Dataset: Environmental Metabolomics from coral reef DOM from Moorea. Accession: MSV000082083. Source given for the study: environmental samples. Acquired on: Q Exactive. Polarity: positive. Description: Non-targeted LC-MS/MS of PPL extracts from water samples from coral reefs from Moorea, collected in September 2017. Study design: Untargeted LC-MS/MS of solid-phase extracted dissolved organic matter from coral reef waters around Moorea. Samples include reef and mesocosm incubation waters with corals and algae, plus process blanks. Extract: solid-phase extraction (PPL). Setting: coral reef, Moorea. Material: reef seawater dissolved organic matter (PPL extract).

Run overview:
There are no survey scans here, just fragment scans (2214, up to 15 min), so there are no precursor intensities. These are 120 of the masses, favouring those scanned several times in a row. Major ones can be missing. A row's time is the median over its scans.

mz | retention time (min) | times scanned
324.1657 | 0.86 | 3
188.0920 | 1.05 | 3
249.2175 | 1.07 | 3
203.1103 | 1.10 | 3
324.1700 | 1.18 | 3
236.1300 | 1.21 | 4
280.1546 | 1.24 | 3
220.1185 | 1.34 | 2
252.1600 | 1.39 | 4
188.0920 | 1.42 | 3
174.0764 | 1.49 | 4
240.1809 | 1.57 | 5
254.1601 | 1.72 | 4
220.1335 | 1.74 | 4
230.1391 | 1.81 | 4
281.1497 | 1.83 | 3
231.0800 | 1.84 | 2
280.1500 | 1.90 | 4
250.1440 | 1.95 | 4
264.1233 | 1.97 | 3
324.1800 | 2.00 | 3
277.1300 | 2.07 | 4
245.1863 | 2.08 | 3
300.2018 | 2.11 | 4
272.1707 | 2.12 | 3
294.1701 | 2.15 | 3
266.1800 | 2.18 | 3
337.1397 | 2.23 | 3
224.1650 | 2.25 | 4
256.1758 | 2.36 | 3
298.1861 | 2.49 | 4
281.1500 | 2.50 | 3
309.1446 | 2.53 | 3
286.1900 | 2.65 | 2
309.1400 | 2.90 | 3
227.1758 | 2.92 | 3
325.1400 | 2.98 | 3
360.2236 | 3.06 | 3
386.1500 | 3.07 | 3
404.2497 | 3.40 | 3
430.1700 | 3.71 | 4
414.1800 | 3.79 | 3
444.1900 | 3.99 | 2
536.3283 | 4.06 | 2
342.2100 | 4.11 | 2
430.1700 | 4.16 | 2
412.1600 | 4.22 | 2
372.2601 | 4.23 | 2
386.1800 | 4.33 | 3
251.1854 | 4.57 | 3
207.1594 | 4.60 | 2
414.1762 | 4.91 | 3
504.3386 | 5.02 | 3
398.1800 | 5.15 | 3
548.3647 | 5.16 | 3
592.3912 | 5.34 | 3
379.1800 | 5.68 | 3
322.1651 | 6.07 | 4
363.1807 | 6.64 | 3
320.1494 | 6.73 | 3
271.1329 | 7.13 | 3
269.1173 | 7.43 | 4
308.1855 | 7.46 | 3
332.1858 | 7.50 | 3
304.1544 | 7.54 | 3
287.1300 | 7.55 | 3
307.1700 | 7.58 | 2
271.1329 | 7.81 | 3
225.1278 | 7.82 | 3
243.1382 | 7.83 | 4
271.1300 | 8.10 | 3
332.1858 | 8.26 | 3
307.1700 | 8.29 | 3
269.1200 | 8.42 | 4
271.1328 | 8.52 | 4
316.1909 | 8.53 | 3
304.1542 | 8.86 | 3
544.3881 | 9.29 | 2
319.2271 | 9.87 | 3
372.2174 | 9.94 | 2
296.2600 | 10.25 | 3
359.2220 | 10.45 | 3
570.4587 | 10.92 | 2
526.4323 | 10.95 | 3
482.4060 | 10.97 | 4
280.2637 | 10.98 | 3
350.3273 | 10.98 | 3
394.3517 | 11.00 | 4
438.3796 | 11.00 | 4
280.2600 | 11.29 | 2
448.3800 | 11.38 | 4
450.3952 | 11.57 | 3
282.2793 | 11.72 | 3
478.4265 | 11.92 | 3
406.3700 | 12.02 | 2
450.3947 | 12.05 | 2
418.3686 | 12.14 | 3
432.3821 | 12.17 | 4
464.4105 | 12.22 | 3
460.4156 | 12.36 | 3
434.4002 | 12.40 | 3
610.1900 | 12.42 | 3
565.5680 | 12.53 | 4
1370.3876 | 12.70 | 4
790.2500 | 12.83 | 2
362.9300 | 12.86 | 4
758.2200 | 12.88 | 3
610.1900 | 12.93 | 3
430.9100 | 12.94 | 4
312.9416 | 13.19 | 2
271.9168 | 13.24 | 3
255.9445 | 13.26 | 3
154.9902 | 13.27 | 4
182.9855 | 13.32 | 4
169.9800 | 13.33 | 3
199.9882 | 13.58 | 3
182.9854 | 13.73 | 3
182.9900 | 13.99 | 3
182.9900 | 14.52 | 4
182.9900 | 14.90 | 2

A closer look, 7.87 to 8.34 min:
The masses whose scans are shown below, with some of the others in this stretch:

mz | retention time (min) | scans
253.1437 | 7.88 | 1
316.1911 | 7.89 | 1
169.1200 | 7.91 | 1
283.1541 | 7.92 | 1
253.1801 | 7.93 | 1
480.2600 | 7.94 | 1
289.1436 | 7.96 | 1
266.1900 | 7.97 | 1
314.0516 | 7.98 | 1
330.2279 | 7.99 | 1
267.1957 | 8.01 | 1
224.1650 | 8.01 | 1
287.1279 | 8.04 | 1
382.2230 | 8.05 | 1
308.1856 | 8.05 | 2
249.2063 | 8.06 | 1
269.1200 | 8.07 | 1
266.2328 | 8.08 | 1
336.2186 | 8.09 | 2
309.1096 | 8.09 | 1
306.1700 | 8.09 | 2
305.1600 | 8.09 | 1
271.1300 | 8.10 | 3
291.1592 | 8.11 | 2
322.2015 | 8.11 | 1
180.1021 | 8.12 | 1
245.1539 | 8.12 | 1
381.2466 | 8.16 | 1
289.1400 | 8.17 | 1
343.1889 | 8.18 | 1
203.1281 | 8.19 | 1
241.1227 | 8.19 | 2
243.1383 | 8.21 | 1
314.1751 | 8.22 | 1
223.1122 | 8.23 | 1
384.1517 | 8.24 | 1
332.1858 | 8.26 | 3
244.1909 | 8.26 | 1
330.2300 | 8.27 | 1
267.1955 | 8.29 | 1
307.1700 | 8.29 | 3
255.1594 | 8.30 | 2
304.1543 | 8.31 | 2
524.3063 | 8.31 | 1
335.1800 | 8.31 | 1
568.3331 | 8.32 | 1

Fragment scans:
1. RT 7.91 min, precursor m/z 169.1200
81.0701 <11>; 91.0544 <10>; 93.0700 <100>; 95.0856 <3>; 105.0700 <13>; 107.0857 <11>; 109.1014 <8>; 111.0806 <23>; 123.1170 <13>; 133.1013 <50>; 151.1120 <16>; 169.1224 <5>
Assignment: Ion C10H17O2+, likely [M+H]+ of C10H16O2; structure open. Estimated probability 0.78.
Assigned peaks:
- m/z 81.0701 C6H9+ loss of C4H8O2
- m/z 91.0544 C7H7+
- m/z 93.0700 C7H9+ loss of C3H8O2
- m/z 105.0700 C8H9+
- m/z 107.0857 C8H11+ loss of C2H6O2
- m/z 109.1014 C8H13+ loss of C2H4O2
- m/z 111.0806 C7H11O+ loss of C3H6O
- m/z 123.1170 C9H15+ loss of CH2O2
- m/z 133.1013 C10H13+ loss of 2 H2O
- m/z 151.1120 C10H15O+ loss of H2O
- m/z 169.1224 C10H17O2+ (precursor)

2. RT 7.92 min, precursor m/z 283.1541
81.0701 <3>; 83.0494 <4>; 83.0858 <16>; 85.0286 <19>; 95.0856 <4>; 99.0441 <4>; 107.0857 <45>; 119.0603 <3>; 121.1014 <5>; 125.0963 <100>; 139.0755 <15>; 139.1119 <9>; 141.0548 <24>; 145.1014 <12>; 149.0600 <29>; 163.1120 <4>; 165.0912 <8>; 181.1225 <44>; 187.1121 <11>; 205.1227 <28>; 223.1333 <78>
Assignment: Ion C15H23O5+, likely [M+H]+ of C15H22O5; structure open. Estimated probability 0.89.
Assigned peaks:
- m/z 83.0494 C5H7O+
- m/z 83.0858 C6H11+
- m/z 85.0286 C4H5O2+
- m/z 107.0857 C8H11+
- m/z 121.1014 C9H13+
- m/z 125.0963 C8H13O+
- m/z 139.0755 C8H11O2+
- m/z 139.1119 C9H15O+
- m/z 141.0548 C7H9O3+
- m/z 145.1014 C11H13+
- m/z 149.0600 C9H9O2+
- m/z 165.0912 C10H13O2+
- m/z 181.1225 C11H17O2+
- m/z 187.1121 C13H15O+
- m/z 205.1227 C13H17O2+ loss of C2H6O3
- m/z 223.1333 C13H19O3+ loss of C2H4O2

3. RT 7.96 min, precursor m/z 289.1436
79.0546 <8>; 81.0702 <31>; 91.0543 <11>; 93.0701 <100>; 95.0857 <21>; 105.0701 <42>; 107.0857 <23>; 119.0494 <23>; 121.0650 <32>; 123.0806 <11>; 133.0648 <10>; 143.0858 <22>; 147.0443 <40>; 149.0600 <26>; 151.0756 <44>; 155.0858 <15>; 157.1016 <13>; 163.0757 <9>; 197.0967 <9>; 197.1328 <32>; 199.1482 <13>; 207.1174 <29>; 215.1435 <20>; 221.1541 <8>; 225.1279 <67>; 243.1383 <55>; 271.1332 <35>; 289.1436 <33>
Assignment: The ion is C17H21O4+. Estimated probability 1.00.
Assigned peaks:
- m/z 79.0546 C6H7+
- m/z 81.0702 C6H9+
- m/z 91.0543 C7H7+
- m/z 93.0701 C7H9+
- m/z 95.0857 C7H11+
- m/z 105.0701 C8H9+
- m/z 107.0857 C8H11+
- m/z 119.0494 C8H7O+
- m/z 121.0650 C8H9O+
- m/z 123.0806 C8H11O+
- m/z 133.0648 C9H9O+
- m/z 143.0858 C11H11+
- m/z 147.0443 C9H7O2+
- m/z 149.0600 C9H9O2+
- m/z 151.0756 C9H11O2+
- m/z 155.0858 C12H11+
- m/z 157.1016 C12H13+
- m/z 163.0757 C10H11O2+
- m/z 197.0967 C14H13O+ loss of C3H8O3
- m/z 197.1328 C15H17+ loss of C2H4O4
- m/z 199.1482 C15H19+ loss of C2H2O4
- m/z 207.1174 C16H15+
- m/z 215.1435 C15H19O+ loss of C2H2O3
- m/z 225.1279 C16H17O+ loss of CH2O2 + H2O
- m/z 243.1383 C16H19O2+ loss of CH2O2
- m/z 271.1332 C17H19O3+ loss of H2O
- m/z 289.1436 C17H21O4+ (precursor)

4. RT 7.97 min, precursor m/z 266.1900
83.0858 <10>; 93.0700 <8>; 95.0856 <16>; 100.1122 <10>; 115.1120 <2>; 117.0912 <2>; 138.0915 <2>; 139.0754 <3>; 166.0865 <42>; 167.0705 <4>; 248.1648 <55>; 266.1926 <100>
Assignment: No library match. Formula: undetermined. Small ions: 100.1122 C6H14N+, 95.0856 C7H11+, 93.0700 C7H9+, 83.0858 C6H11+.

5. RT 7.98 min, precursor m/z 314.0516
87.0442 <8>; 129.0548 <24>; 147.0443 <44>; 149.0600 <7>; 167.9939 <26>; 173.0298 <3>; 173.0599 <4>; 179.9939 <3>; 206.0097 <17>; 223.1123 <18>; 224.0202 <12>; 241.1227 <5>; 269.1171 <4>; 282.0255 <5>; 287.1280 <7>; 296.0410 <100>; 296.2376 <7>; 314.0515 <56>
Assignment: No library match. Ranked ion formulas (unconfirmed): C9H14N3NaO6P+, score 0.83; C10H14ClN3NaO5+, score 0.10. Top candidate: [M+Na]+ of C9H14N3O6P. Assuming C9H14N3NaO6P+: fragment formulas: 296.0410 C9H12N3NaO5P+, 282.0255 C8H10N3NaO5P+, 87.0442 C4H7O2+. Mass differences fit H2O to 296.0410, C6H10O4 to 167.9939.

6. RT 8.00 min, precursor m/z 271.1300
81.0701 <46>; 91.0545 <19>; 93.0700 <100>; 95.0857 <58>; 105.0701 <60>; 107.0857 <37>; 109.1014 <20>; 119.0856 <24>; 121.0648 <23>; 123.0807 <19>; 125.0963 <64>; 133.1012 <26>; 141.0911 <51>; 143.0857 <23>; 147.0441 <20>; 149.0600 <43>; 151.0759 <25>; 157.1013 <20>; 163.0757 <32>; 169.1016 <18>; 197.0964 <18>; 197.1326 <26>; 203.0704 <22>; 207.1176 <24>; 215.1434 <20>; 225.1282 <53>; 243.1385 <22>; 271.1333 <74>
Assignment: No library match. Ranked ion formulas (unconfirmed): C12H19N2O5+, score 0.41; C10H24O6P+, score 0.23. Small ions: 157.1013 C12H13+, 151.0759 C9H11O2+, 143.0857 C11H11+, 141.0911 C8H13O2+, 133.1012 C10H13+, 125.0963 C8H13O+, 123.0807 C8H11O+, 121.0648 C8H9O+, 119.0856 C9H11+, 109.1014 C8H13+, 107.0857 C8H11+, 105.0701 C8H9+, 95.0857 C7H11+, 93.0700 C7H9+, 91.0545 C7H7+, 81.0701 C6H9+. Commonly read as 91.0545 (benzyl or tropylium), though other structures fit.

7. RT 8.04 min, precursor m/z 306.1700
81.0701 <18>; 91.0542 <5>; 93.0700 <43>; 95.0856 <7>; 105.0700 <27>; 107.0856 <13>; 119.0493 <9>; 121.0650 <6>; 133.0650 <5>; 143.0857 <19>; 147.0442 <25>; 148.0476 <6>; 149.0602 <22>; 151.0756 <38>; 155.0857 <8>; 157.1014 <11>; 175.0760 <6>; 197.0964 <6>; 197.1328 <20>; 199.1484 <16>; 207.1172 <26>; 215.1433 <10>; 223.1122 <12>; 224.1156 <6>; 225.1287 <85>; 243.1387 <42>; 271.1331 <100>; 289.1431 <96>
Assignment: Ion C17H24NO4+, likely [M+NH4]+ of C17H20O4; structure open. Estimated probability 0.98.
Assigned peaks:
- m/z 81.0701 C6H9+
- m/z 91.0542 C7H7+
- m/z 93.0700 C7H9+
- m/z 95.0856 C7H11+
- m/z 105.0700 C8H9+
- m/z 107.0856 C8H11+
- m/z 119.0493 C8H7O+
- m/z 121.0650 C8H9O+
- m/z 133.0650 C9H9O+
- m/z 143.0857 C11H11+
- m/z 147.0442 C9H7O2+
- m/z 149.0602 C9H9O2+
- m/z 151.0756 C9H11O2+
- m/z 155.0857 C12H11+
- m/z 157.1014 C12H13+
- m/z 175.0760 C11H11O2+
- m/z 197.0964 C14H13O+
- m/z 197.1328 C15H17+
- m/z 199.1484 C15H19+
- m/z 207.1172 C16H15+
- m/z 215.1433 C15H19O+ loss of C2H5NO3
- m/z 223.1122 C16H15O+
- m/z 225.1287 C16H17O+
- m/z 243.1387 C16H19O2+ loss of CH5NO2
- m/z 271.1331 C17H19O3+ loss of H2O + NH3
- m/z 289.1431 C17H21O4+ loss of NH3

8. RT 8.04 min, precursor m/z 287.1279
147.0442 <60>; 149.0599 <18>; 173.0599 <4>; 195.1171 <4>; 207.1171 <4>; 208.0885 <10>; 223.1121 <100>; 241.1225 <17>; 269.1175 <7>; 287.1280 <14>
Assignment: The ion is C17H19O4+. Estimated probability 1.00.
Assigned peaks:
- m/z 147.0442 C9H7O2+
- m/z 149.0599 C9H9O2+
- m/z 223.1121 C16H15O+ loss of CH2O2 + H2O
- m/z 241.1225 C16H17O2+ loss of CH2O2
- m/z 269.1175 C17H17O3+ loss of H2O
- m/z 287.1280 C17H19O4+ (precursor)

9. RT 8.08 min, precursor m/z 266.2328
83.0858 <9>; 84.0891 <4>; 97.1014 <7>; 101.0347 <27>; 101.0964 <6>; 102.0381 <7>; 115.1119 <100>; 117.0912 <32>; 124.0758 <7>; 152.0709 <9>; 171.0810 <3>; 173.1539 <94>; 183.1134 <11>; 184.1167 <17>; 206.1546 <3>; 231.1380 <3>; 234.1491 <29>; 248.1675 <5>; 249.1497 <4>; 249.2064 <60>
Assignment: Tentatively Tri(propylene glycol) butyl ether, CCCCOCC(C)OCC(C)OCC(C)O (C13H28O4, [M+NH4]+). Estimated probability 0.68. Likely class: Organooxygen compounds.
Assigned peaks:
- m/z 83.0858 C6H11+
- m/z 97.1014 C7H13+
- m/z 101.0964 C6H13O+
- m/z 115.1119 C7H15O+
- m/z 117.0912 C6H13O2+
- m/z 173.1539 C10H21O2+
- m/z 249.2064 C13H29O4+ loss of NH3
Candidates for C13H28O4 [M+NH4]+, with the chance of each:
- Tri(propylene glycol) butyl ether, CCCCOCC(C)OCC(C)OCC(C)O, p=68%
- 3-[3-(3-butoxypropoxy)propoxy]propan-1-ol, CCCCOCCCOCCCOCCCO, p=8%
- other, p=24%

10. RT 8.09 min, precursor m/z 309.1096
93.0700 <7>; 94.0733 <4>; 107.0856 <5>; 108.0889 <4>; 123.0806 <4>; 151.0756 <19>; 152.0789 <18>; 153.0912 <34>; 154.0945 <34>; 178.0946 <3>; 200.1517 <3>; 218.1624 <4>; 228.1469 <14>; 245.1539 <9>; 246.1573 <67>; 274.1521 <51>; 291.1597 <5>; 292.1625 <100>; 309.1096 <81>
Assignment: Ion formula probably C17H18NaO4+. Another ion of the same compound would help confirm this. Some main peaks are unassigned, so the spectrum may be mixed.

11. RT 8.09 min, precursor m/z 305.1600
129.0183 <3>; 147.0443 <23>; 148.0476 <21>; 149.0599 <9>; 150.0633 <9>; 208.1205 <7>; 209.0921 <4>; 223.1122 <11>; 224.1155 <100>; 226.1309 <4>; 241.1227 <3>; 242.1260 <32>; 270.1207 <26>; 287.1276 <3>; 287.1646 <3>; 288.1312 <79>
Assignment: Ion formula probably C14H25O7+. The call may need more than this one scan. Some main peaks are unassigned, so the spectrum may be mixed.

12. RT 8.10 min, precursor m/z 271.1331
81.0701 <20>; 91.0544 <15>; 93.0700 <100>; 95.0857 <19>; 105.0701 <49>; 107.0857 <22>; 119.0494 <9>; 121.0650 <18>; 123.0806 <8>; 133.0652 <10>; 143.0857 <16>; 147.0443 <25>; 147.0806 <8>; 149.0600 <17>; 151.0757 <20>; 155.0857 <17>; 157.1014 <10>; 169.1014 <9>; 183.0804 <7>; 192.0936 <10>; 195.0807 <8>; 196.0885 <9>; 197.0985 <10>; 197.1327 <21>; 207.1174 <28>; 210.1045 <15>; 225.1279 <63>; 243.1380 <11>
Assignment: The ion is C17H19O3+. Estimated probability 1.00.
Assigned peaks:
- m/z 81.0701 C6H9+
- m/z 91.0544 C7H7+
- m/z 93.0700 C7H9+
- m/z 95.0857 C7H11+
- m/z 105.0701 C8H9+
- m/z 107.0857 C8H11+
- m/z 119.0494 C8H7O+
- m/z 121.0650 C8H9O+
- m/z 123.0806 C8H11O+
- m/z 133.0652 C9H9O+
- m/z 143.0857 C11H11+
- m/z 147.0443 C9H7O2+
- m/z 147.0806 C10H11O+
- m/z 149.0600 C9H9O2+
- m/z 151.0757 C9H11O2+
- m/z 155.0857 C12H11+
- m/z 157.1014 C12H13+
- m/z 169.1014 C13H13+
- m/z 183.0804 C13H11O+ loss of C4H8O2
- m/z 192.0936 C15H12+•
- m/z 195.0807 C14H11O+ loss of C3H8O2
- m/z 197.1327 C15H17+ loss of C2H2O3
- m/z 207.1174 C16H15+ loss of CH2O2 + H2O
- m/z 210.1045 C15H14O+•
- m/z 225.1279 C16H17O+ loss of CH2O2
- m/z 243.1380 C16H19O2+ loss of CO

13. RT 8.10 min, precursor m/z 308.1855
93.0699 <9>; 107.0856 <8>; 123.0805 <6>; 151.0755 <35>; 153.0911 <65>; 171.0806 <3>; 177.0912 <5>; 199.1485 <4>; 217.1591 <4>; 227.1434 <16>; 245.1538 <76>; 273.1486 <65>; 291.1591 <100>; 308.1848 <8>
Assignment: Ion C17H26NO4+, likely [M+NH4]+ of C17H22O4; structure open. Estimated probability 0.99.
Assigned peaks:
- m/z 93.0699 C7H9+
- m/z 107.0856 C8H11+
- m/z 123.0805 C8H11O+
- m/z 151.0755 C9H11O2+
- m/z 153.0911 C9H13O2+
- m/z 177.0912 C11H13O2+
- m/z 217.1591 C15H21O+ loss of C2H5NO3
- m/z 227.1434 C16H19O+
- m/z 245.1538 C16H21O2+ loss of CH5NO2
- m/z 273.1486 C17H21O3+ loss of H2O + NH3
- m/z 291.1591 C17H23O4+ loss of NH3
- m/z 308.1848 C17H26NO4+ (precursor)

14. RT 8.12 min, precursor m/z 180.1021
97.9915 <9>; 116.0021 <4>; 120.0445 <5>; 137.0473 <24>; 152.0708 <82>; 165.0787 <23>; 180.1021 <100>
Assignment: Tentatively ethyl 4-(methylamino)benzoate, CCOC(=O)c1ccc(NC)cc1 (C10H13NO2, [M+H]+). Estimated probability 0.54. Likely class: Benzene and substituted derivatives.
Assigned peaks:
- m/z 120.0445 C7H6NO+ loss of C3H8O
- m/z 137.0473 C7H7NO2+•
- m/z 152.0708 C8H10NO2+ loss of C2H4
- m/z 165.0787 C9H11NO2+•
- m/z 180.1021 C10H14NO2+ (precursor)
Candidates for C10H13NO2 [M+H]+, with the chance of each:
- ethyl 4-(methylamino)benzoate, CCOC(=O)c1ccc(NC)cc1, p=54%
- other, p=46%

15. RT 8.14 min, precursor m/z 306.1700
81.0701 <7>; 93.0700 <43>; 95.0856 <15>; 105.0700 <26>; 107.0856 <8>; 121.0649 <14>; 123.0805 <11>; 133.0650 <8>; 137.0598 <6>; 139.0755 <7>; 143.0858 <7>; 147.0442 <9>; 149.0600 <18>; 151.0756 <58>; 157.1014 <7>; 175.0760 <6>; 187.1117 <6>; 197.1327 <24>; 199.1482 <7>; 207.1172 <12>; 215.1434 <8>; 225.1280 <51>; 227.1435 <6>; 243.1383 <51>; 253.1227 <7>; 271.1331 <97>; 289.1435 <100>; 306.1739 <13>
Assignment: Ion C17H24NO4+, likely [M+NH4]+ of C17H20O4; structure open. Estimated probability 0.98.
Assigned peaks:
- m/z 81.0701 C6H9+
- m/z 93.0700 C7H9+
- m/z 95.0856 C7H11+
- m/z 105.0700 C8H9+
- m/z 107.0856 C8H11+
- m/z 121.0649 C8H9O+
- m/z 123.0805 C8H11O+
- m/z 133.0650 C9H9O+
- m/z 137.0598 C8H9O2+
- m/z 139.0755 C8H11O2+
- m/z 143.0858 C11H11+
- m/z 147.0442 C9H7O2+
- m/z 149.0600 C9H9O2+
- m/z 151.0756 C9H11O2+
- m/z 157.1014 C12H13+
- m/z 175.0760 C11H11O2+
- m/z 187.1117 C13H15O+
- m/z 197.1327 C15H17+
- m/z 199.1482 C15H19+
- m/z 207.1172 C16H15+
- m/z 215.1434 C15H19O+ loss of C2H5NO3
- m/z 225.1280 C16H17O+
- m/z 227.1435 C16H19O+ loss of CH5NO3
- m/z 243.1383 C16H19O2+ loss of CH5NO2
- m/z 253.1227 C17H17O2+ loss of 2 H2O + NH3
- m/z 271.1331 C17H19O3+ loss of H2O + NH3
- m/z 289.1435 C17H21O4+ loss of NH3
- m/z 306.1739 C17H24NO4+ (precursor)

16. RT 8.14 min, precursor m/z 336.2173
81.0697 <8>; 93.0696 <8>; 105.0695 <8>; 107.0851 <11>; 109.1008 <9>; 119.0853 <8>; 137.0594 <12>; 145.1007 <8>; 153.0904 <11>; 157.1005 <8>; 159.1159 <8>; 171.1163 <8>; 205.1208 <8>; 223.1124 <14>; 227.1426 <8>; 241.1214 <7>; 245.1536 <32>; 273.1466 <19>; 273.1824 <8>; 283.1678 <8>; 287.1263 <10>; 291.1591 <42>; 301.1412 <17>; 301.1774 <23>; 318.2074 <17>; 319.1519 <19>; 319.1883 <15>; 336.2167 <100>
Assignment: The ion is C19H30NO4+. Estimated probability 0.98.
Assigned peaks:
- m/z 81.0697 C6H9+
- m/z 93.0696 C7H9+
- m/z 105.0695 C8H9+
- m/z 107.0851 C8H11+
- m/z 109.1008 C8H13+
- m/z 119.0853 C9H11+
- m/z 137.0594 C8H9O2+
- m/z 145.1007 C11H13+
- m/z 153.0904 C9H13O2+
- m/z 157.1005 C12H13+
- m/z 171.1163 C13H15+
- m/z 223.1124 C16H15O+
- m/z 227.1426 C16H19O+
- m/z 245.1536 C16H21O2+ loss of C3H9NO2
- m/z 291.1591 C17H23O4+ loss of C2H7N
- m/z 318.2074 C19H28NO3+ loss of H2O
- m/z 336.2167 C19H30NO4+ (precursor)

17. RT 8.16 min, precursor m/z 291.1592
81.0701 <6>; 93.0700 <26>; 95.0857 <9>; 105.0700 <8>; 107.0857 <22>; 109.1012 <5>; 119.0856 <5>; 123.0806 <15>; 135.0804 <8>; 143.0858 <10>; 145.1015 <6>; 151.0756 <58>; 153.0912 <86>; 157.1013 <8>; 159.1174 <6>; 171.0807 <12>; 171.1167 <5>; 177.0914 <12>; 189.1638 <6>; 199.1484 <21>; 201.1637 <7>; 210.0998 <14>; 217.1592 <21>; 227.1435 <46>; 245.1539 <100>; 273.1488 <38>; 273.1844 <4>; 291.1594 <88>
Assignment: Elutes with scan 13, and the two masses fit one molecule, C17H22O4, as [M+NH4]+ there and [M+H]+ here. So this ion is probably C17H23O4+.
Assigned peaks:
- m/z 81.0701 C6H9+
- m/z 93.0700 C7H9+
- m/z 95.0857 C7H11+
- m/z 105.0700 C8H9+
- m/z 107.0857 C8H11+
- m/z 109.1012 C8H13+
- m/z 119.0856 C9H11+
- m/z 123.0806 C8H11O+
- m/z 135.0804 C9H11O+
- m/z 143.0858 C11H11+
- m/z 145.1015 C11H13+
- m/z 151.0756 C9H11O2+
- m/z 153.0912 C9H13O2+
- m/z 157.1013 C12H13+
- m/z 159.1174 C12H15+
- m/z 171.0807 C12H11O+
- m/z 171.1167 C13H15+
- m/z 177.0914 C11H13O2+
- m/z 189.1638 C14H21+
- m/z 199.1484 C15H19+ loss of C2H4O4
- m/z 201.1637 C15H21+ loss of C2H2O4
- m/z 217.1592 C15H21O+ loss of C2H2O3
- m/z 227.1435 C16H19O+ loss of CH2O2 + H2O
- m/z 245.1539 C16H21O2+ loss of CH2O2
- m/z 273.1488 C17H21O3+ loss of H2O
- m/z 291.1594 C17H23O4+ (precursor)

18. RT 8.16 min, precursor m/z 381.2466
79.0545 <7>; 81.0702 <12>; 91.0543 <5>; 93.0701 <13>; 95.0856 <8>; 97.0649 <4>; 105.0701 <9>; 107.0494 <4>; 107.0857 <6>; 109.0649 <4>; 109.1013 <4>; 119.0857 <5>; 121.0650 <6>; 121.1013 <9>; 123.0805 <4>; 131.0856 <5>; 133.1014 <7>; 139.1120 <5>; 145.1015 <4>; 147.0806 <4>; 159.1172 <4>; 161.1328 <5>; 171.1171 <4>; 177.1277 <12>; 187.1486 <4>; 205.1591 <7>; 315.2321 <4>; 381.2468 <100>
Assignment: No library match. Ranked ion formulas (unconfirmed): C22H37O3S+, score 0.46. Small ions: 171.1171 C13H15+, 161.1328 C12H17+, 159.1172 C12H15+, 145.1015 C11H13+, 139.1120 C9H15O+, 133.1014 C10H13+, 131.0856 C10H11+, 123.0805 C8H11O+, 121.1013 C9H13+, 121.0650 C8H9O+, 119.0857 C9H11+, 109.1013 C8H13+, 109.0649 C7H9O+, 107.0857 C8H11+, 107.0494 C7H7O+, 105.0701 C8H9+, 97.0649 C6H9O+, 95.0856 C7H11+, 93.0701 C7H9+, 91.0543 C7H7+, 81.0702 C6H9+, 79.0545 C6H7+. Commonly read as 91.0543 (benzyl or tropylium), though other structures fit.

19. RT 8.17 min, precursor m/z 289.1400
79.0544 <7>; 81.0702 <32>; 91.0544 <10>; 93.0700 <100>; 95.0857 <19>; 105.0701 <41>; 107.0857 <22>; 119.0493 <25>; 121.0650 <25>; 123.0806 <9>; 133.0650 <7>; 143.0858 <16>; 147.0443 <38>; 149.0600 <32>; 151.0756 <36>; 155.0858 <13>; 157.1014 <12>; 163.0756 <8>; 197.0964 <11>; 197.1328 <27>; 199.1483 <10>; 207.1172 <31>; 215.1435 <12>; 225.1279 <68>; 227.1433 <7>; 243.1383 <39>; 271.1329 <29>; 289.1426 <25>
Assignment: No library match. Formula: undetermined. Small ions: 151.0756 C9H11O2+, 123.0806 C8H11O+, 121.0650 C8H9O+, 107.0857 C8H11+, 105.0701 C8H9+, 95.0857 C7H11+, 93.0700 C7H9+, 91.0544 C7H7+, 81.0702 C6H9+, 79.0544 C6H7+.

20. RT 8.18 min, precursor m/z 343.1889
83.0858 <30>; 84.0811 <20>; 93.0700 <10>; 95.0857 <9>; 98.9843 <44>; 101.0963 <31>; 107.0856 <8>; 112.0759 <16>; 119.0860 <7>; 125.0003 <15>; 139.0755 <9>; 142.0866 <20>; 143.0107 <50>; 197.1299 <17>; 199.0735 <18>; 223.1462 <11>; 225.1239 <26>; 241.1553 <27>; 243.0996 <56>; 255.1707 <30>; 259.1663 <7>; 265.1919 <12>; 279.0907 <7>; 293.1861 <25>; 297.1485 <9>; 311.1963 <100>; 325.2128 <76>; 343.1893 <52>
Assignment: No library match. Formula: undetermined. Mass differences fit C6H10O4 to 197.1299. Small ions: 142.0866 C7H12NO2+, 119.0860 C9H11+, 112.0759 C6H10NO+, 107.0856 C8H11+, 101.0963 C6H13O+, 95.0857 C7H11+, 93.0700 C7H9+, 84.0811 C5H10N+, 83.0858 C6H11+. Commonly read as 84.0811 (lysine or pipecolate immonium), though other structures fit.

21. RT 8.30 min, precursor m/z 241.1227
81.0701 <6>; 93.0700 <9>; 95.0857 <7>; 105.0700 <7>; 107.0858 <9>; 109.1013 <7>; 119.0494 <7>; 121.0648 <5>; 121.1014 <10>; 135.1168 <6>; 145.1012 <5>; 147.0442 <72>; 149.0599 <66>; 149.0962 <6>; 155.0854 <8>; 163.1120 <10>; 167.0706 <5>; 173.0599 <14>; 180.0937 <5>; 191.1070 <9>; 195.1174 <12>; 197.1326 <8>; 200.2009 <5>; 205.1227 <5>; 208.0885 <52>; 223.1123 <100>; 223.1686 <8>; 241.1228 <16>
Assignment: The ion is C16H17O2+. Estimated probability 1.00.
Assigned peaks:
- m/z 81.0701 C6H9+
- m/z 93.0700 C7H9+
- m/z 95.0857 C7H11+
- m/z 105.0700 C8H9+
- m/z 107.0858 C8H11+
- m/z 109.1013 C8H13+
- m/z 119.0494 C8H7O+
- m/z 121.0648 C8H9O+
- m/z 121.1014 C9H13+
- m/z 145.1012 C11H13+ loss of C5H4O2
- m/z 147.0442 C9H7O2+ loss of C7H10
- m/z 149.0599 C9H9O2+ loss of C7H8
- m/z 149.0962 C10H13O+ loss of C6H4O
- m/z 155.0854 C12H11+ loss of C4H6O2
- m/z 173.0599 C11H9O2+ loss of C5H8
- m/z 191.1070 C12H15O2+ loss of C4H2
- m/z 195.1174 C15H15+ loss of CH2O2
- m/z 197.1326 C15H17+ loss of CO2
- m/z 208.0885 C15H12O+•
- m/z 223.1123 C16H15O+ loss of H2O
- m/z 241.1228 C16H17O2+ (precursor)

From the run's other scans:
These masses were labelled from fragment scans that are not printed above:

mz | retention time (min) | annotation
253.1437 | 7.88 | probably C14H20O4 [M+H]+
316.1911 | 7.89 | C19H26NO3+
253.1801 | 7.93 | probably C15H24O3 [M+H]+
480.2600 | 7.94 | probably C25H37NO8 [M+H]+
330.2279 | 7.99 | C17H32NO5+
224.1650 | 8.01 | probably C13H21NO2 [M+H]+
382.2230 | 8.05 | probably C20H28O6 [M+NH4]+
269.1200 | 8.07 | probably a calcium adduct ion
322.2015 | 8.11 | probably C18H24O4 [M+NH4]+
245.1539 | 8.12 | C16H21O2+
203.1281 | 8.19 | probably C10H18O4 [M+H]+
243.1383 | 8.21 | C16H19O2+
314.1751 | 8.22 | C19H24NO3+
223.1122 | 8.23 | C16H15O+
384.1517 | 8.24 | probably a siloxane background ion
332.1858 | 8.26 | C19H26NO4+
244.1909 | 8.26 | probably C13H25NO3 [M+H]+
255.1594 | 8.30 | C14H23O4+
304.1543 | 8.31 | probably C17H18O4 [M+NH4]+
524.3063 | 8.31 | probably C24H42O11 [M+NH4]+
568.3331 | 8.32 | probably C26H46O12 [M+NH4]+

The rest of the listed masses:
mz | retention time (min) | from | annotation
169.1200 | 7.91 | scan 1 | probably C10H16O2 [M+H]+
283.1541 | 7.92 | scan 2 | probably C15H22O5 [M+H]+
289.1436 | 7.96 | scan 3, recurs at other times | C17H21O4+ (perhaps background, or a peak's tail)
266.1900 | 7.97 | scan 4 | unknown
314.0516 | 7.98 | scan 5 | unknown
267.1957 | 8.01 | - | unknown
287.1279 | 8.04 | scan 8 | C17H19O4+
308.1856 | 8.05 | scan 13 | probably C17H22O4 [M+NH4]+
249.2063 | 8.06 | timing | probably [M+H]+ of the molecule that gives 266.2328 (tentatively Tri(propylene glycol) butyl ether), usually a lab contaminant
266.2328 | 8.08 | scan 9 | tentatively Tri(propylene glycol) butyl ether, C13H28O4 [M+NH4]+, usually a lab contaminant
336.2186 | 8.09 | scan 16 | C19H30NO4+
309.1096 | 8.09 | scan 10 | tentatively C17H18NaO4+ (the spectrum may be mixed)
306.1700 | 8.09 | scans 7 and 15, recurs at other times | probably C17H20O4 [M+NH4]+ (perhaps background, or a peak's tail)
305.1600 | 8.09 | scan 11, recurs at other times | tentatively C14H25O7+ (the spectrum may be mixed) (perhaps background, or a peak's tail)
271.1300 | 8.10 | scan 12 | C17H19O3+
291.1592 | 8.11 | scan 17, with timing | probably [M+H]+ of the molecule that gives 308.1856 (C17H22O4)
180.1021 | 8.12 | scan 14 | tentatively ethyl 4-(methylamino)benzoate, C10H13NO2 [M+H]+
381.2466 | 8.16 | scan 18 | unknown
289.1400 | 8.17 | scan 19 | unknown
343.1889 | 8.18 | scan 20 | unknown
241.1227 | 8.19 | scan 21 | C16H17O2+
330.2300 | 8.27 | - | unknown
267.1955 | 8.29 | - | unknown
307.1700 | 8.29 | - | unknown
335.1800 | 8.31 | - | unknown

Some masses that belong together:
- At 8.05 min, 2 masses probably come from one molecule, C17H22O4: 308.1856 [M+NH4]+ and 291.1592 [M+H]+.
- At 8.08 min, 2 masses probably come from one molecule, tentatively Tri(propylene glycol) butyl ether (C13H28O4), usually a lab contaminant: 266.2328 [M+NH4]+ and 249.2063 [M+H]+.